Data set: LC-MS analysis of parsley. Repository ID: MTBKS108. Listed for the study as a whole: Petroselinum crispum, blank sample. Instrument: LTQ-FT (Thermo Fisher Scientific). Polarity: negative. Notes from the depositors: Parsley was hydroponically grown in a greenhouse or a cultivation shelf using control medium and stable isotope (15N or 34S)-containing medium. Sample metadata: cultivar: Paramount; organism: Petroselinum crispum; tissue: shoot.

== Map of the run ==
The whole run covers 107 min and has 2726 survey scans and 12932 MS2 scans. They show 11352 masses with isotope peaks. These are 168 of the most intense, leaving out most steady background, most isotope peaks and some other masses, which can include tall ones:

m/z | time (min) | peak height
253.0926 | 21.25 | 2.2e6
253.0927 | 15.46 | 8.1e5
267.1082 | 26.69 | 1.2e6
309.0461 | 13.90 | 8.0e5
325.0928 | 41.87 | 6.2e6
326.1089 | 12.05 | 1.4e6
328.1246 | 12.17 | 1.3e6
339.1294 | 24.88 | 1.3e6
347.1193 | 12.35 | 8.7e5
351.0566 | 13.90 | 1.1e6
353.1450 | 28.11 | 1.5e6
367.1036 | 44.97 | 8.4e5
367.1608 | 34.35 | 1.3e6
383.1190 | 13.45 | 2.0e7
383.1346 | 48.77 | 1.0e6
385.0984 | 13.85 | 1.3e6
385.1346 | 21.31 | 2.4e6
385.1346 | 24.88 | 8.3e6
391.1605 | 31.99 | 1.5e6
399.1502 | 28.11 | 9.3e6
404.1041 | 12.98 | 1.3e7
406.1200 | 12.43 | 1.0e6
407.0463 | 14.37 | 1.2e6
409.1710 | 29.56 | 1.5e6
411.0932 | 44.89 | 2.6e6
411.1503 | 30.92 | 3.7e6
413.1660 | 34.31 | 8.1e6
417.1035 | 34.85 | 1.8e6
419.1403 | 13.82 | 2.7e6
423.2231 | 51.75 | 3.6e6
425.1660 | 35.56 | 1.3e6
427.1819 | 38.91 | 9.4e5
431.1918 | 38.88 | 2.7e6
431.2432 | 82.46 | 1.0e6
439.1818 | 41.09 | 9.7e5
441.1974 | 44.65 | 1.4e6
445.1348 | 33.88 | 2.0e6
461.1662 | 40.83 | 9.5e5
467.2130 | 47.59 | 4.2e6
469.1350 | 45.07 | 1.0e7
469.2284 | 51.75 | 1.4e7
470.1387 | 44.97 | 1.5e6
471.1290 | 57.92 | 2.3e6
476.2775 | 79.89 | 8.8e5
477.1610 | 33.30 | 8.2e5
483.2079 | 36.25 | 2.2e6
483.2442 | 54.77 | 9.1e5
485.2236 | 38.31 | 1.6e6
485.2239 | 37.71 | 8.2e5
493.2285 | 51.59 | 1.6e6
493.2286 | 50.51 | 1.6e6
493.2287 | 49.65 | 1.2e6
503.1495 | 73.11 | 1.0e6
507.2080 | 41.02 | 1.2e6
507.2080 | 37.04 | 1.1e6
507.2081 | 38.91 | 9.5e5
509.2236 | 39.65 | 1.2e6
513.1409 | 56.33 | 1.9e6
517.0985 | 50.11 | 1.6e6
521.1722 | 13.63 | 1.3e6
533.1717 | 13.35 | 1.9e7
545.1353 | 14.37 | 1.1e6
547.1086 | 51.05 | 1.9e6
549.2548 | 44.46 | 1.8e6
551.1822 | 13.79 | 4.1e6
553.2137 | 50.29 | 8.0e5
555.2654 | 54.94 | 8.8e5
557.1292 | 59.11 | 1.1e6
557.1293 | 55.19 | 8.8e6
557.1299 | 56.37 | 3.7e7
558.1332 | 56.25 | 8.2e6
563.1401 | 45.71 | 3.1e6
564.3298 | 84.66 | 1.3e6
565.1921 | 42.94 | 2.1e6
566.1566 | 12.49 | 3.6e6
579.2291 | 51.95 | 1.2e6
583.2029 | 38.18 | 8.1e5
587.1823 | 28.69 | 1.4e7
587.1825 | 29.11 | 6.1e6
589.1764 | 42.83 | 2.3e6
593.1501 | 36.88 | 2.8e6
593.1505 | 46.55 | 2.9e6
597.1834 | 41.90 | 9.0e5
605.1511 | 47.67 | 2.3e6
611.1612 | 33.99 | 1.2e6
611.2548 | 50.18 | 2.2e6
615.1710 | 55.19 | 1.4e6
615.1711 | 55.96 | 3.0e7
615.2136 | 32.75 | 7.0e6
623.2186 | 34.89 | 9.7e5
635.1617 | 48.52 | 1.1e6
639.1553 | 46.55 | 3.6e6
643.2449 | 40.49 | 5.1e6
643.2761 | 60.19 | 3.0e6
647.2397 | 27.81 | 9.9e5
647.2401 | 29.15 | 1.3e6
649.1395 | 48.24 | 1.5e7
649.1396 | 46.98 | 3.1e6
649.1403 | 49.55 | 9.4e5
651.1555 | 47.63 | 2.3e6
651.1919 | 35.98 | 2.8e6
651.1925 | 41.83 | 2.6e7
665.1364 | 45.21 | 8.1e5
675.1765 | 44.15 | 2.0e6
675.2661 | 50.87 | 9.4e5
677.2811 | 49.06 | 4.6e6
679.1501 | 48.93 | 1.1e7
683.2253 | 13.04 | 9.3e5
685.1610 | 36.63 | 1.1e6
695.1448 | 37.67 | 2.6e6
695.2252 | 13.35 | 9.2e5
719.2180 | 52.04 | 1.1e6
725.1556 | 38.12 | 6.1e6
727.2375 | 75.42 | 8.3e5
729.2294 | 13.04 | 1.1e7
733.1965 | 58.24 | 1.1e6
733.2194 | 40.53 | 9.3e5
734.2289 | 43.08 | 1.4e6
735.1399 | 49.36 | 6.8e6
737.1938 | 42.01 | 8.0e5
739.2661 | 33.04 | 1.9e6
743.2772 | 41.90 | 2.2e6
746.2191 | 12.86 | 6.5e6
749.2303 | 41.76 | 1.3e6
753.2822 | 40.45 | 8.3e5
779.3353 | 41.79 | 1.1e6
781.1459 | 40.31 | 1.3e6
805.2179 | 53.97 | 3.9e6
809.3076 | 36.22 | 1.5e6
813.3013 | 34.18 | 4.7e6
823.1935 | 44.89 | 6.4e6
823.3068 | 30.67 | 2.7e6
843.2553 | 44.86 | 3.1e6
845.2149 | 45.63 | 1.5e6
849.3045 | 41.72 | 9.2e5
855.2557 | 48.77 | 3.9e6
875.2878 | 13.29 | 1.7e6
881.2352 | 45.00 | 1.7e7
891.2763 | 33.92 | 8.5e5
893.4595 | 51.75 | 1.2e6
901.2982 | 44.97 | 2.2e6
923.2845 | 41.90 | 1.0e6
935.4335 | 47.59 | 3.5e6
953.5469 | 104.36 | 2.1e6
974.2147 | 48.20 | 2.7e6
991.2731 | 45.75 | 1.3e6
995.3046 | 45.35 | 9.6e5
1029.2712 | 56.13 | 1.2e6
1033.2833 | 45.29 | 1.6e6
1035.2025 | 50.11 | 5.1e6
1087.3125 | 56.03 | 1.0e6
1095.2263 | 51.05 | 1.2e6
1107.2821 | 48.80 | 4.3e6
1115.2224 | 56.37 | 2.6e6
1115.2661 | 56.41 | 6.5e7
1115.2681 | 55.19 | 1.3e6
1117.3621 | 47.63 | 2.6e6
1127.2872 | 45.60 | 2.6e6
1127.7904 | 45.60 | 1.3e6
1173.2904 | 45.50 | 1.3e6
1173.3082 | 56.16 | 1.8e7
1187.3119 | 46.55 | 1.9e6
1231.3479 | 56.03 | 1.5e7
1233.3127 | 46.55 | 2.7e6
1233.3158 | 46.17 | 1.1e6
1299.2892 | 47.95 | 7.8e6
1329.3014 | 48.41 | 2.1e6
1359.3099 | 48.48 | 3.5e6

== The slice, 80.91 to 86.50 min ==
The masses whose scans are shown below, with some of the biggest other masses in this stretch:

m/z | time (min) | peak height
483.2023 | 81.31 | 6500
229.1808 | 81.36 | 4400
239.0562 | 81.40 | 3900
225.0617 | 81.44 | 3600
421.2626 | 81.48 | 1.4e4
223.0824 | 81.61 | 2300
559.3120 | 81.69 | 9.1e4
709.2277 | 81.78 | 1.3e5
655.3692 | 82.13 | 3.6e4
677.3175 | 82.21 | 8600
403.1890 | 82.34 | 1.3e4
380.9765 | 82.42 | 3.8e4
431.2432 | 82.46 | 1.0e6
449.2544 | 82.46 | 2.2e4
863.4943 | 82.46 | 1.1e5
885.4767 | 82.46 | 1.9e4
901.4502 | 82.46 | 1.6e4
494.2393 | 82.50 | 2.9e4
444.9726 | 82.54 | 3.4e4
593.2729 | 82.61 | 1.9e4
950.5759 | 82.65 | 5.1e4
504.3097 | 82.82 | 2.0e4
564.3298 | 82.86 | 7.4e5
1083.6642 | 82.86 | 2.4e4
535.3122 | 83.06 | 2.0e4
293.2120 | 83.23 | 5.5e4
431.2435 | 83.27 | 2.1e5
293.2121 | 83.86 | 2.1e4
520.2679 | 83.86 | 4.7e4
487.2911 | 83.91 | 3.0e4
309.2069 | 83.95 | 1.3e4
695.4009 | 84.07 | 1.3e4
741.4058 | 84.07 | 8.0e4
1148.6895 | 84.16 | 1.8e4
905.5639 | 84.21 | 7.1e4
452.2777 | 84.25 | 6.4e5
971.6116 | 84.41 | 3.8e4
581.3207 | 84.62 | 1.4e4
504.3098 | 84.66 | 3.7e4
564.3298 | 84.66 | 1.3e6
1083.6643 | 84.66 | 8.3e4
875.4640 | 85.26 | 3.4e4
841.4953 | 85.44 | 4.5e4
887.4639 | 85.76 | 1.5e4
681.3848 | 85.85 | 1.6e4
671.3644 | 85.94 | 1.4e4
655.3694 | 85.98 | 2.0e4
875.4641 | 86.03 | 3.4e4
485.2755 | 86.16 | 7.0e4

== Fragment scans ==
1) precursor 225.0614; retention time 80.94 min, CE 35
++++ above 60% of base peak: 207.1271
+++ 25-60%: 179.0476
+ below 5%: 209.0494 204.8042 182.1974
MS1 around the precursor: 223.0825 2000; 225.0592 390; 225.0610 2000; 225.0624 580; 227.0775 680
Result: Ion formula probably C7H13O8-. This scan alone may not settle the call. Much of the strong signal is not assigned to this ion.

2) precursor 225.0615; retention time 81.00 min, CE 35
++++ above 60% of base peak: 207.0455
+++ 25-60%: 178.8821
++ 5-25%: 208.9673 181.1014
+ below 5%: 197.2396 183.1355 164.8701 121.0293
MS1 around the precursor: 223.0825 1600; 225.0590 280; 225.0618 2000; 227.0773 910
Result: Ion formula probably C7H13O8-. Much of the strong signal is not assigned to this ion.

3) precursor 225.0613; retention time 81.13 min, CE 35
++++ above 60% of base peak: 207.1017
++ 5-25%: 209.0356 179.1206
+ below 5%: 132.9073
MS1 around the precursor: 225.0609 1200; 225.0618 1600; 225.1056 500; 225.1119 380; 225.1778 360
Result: Ion formula probably C7H13O8-. This scan alone may not settle the call. Much of the strong signal is not assigned to this ion. The spectrum may be mixed.

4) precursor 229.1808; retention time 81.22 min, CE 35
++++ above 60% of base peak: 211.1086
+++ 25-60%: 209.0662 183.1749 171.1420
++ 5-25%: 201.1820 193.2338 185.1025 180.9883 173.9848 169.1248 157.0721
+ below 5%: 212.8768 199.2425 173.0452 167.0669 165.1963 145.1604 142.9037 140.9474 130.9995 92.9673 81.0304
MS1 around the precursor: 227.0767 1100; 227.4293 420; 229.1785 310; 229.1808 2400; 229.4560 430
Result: Ion formula probably C13H25O3-. Much of the strong signal is not assigned to this ion.

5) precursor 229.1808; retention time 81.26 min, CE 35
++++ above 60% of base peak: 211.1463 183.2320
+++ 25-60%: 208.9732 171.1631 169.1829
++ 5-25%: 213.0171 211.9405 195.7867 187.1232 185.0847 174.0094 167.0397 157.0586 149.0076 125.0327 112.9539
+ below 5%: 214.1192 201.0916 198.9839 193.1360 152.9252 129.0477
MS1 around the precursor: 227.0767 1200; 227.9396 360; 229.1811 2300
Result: Ion formula probably C13H25O3-. Much of the strong signal is not assigned to this ion.

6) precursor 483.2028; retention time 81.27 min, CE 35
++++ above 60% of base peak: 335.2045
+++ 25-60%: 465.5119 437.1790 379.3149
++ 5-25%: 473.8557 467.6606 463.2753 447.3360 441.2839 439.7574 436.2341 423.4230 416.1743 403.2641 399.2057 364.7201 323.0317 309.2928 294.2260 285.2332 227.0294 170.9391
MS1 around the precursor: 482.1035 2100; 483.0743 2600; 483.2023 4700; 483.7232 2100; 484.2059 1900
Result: Ion formula probably C27H31O8-. Much of the strong signal is not assigned to this ion. The spectrum may be mixed.

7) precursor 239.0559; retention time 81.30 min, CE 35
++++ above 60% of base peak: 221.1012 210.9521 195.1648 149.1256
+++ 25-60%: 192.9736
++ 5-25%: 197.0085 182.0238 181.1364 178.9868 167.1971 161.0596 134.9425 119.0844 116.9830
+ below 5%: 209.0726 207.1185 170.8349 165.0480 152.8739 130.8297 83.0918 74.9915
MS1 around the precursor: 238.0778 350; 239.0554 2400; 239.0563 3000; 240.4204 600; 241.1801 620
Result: Ion formula probably C11H11O6-. This scan alone may not settle the call. Much of the strong signal is not assigned to this ion.

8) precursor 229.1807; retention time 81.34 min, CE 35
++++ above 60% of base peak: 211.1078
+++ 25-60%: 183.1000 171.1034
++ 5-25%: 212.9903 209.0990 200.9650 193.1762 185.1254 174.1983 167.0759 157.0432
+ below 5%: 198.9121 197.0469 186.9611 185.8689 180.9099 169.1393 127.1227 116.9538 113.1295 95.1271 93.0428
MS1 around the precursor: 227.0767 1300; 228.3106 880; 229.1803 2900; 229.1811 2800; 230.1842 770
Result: No confident formula. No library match. The spectrum may be mixed.

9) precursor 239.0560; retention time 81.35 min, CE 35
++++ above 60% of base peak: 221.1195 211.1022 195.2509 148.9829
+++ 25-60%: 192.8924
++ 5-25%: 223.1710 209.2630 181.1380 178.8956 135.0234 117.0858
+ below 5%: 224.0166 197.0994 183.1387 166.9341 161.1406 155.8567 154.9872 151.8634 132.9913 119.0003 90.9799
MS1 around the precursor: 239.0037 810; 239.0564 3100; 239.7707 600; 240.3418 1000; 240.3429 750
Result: Ion formula probably C11H11O6-. This scan alone may not settle the call. Much of the strong signal is not assigned to this ion.

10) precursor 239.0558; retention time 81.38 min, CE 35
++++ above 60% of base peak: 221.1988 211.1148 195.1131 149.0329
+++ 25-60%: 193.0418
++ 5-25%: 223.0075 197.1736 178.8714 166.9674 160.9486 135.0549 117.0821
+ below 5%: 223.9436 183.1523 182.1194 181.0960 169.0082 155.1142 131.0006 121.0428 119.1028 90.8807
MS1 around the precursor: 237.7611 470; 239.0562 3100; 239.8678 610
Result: Ion formula probably C11H11O6-. Much of the strong signal is not assigned to this ion.

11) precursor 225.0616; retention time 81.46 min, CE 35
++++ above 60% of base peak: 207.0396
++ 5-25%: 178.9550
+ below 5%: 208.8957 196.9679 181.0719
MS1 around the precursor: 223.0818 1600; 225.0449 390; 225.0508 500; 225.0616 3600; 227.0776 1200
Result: Ion formula probably C7H13O8-. This ion alone may not settle the call. Much of the strong signal is not assigned to this ion.

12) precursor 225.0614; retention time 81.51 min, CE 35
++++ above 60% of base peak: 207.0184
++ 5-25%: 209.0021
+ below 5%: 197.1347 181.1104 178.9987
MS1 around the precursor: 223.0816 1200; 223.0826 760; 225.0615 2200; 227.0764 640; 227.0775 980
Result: Ion formula probably C7H13O8-. This ion alone may not settle the call. Much of the strong signal is not assigned to this ion.

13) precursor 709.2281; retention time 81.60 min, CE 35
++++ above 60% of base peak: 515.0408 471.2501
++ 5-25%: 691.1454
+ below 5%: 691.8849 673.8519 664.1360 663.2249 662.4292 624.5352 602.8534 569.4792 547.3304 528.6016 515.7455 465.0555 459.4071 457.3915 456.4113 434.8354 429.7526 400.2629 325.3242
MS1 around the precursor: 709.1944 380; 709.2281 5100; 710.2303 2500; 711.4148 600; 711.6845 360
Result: Ranked ion formulas (unconfirmed): C28H41N2O19- 0.19. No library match.

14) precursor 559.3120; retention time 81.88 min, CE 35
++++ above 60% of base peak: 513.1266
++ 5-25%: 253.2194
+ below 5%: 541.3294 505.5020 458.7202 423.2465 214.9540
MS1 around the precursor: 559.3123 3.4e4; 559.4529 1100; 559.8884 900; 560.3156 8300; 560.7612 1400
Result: Ion formula probably C28H47O11-. Much of the strong signal is not assigned to this ion.

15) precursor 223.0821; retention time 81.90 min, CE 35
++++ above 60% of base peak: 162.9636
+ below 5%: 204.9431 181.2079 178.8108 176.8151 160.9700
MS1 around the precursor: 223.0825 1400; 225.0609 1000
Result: Ion formula probably C8H15O7-. This scan alone may not settle the call. Much of the strong signal is not assigned to this ion.

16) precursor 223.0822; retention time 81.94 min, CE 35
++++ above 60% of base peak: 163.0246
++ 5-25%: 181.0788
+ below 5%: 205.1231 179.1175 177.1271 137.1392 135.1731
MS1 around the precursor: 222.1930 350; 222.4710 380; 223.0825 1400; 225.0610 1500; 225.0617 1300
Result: Ion formula probably C8H15O7-. Confidence 0.82.
Fragment ions:
163.0246 C5H7O6- (loss of C3H8O)

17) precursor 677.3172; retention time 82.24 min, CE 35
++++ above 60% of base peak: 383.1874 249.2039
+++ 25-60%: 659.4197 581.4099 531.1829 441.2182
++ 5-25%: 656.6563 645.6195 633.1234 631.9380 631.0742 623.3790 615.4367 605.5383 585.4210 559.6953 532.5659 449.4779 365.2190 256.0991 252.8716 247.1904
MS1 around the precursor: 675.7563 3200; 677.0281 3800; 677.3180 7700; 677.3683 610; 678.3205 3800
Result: Ion formula probably C35H49O13-. Much of the strong signal is not assigned to this ion.

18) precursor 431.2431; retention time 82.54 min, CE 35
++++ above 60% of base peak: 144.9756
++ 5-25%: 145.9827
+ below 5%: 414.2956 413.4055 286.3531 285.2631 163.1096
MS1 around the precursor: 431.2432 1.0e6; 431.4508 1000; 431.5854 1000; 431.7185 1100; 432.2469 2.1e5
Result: Ion formula probably C25H35O6-. This scan alone may not settle the call. Much of the strong signal is not assigned to this ion.

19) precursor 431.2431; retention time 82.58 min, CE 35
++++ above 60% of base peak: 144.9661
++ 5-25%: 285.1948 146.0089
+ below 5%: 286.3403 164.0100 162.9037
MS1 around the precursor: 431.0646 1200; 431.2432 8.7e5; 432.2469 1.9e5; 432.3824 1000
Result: Ion formula probably C25H35O6-. This scan alone may not settle the call. Much of the strong signal is not assigned to this ion.

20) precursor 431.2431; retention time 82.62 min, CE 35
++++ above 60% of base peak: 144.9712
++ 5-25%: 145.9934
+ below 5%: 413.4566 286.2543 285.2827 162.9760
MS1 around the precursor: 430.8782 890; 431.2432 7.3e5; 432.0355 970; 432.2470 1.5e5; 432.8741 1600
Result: Ion formula probably C25H35O6-. This scan alone may not settle the call. Much of the strong signal is not assigned to this ion.

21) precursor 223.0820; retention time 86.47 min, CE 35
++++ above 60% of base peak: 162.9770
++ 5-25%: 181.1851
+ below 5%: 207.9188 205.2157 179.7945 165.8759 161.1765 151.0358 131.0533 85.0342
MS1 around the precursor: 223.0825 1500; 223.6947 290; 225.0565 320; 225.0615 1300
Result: Ion formula probably C8H15O7-. Much of the strong signal is not assigned to this ion.

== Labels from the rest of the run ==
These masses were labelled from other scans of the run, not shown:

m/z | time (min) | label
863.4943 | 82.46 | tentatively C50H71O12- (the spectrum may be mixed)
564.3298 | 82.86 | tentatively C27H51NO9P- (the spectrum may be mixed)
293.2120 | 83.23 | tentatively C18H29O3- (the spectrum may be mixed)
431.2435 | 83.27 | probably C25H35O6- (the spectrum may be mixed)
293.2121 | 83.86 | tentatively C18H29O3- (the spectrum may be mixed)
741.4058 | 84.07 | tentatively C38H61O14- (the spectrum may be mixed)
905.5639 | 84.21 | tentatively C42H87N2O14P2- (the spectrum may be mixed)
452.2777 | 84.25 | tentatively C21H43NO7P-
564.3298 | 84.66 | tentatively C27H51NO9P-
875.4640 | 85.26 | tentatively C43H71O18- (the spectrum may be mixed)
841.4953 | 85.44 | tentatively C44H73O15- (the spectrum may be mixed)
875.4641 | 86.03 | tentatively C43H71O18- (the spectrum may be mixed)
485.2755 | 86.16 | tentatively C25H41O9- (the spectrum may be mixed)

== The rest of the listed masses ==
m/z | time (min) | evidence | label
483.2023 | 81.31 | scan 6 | tentatively C27H31O8- (the spectrum may be mixed)
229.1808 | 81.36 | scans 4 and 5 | tentatively C13H25O3- (the spectrum may be mixed)
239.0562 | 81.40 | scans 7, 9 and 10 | tentatively C11H11O6- (the spectrum may be mixed)
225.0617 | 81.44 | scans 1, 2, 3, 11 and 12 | tentatively C7H13O8- (the spectrum may be mixed)
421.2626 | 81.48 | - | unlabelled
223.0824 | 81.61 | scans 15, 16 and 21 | tentatively C8H15O7- (the spectrum may be mixed)
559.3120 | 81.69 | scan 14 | tentatively C28H47O11- (the spectrum may be mixed)
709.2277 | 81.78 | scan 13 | unlabelled
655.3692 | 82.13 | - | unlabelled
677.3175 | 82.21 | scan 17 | tentatively C35H49O13- (the spectrum may be mixed)
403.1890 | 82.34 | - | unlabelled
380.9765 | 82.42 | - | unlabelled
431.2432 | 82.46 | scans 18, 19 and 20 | tentatively C25H35O6- (the spectrum may be mixed)
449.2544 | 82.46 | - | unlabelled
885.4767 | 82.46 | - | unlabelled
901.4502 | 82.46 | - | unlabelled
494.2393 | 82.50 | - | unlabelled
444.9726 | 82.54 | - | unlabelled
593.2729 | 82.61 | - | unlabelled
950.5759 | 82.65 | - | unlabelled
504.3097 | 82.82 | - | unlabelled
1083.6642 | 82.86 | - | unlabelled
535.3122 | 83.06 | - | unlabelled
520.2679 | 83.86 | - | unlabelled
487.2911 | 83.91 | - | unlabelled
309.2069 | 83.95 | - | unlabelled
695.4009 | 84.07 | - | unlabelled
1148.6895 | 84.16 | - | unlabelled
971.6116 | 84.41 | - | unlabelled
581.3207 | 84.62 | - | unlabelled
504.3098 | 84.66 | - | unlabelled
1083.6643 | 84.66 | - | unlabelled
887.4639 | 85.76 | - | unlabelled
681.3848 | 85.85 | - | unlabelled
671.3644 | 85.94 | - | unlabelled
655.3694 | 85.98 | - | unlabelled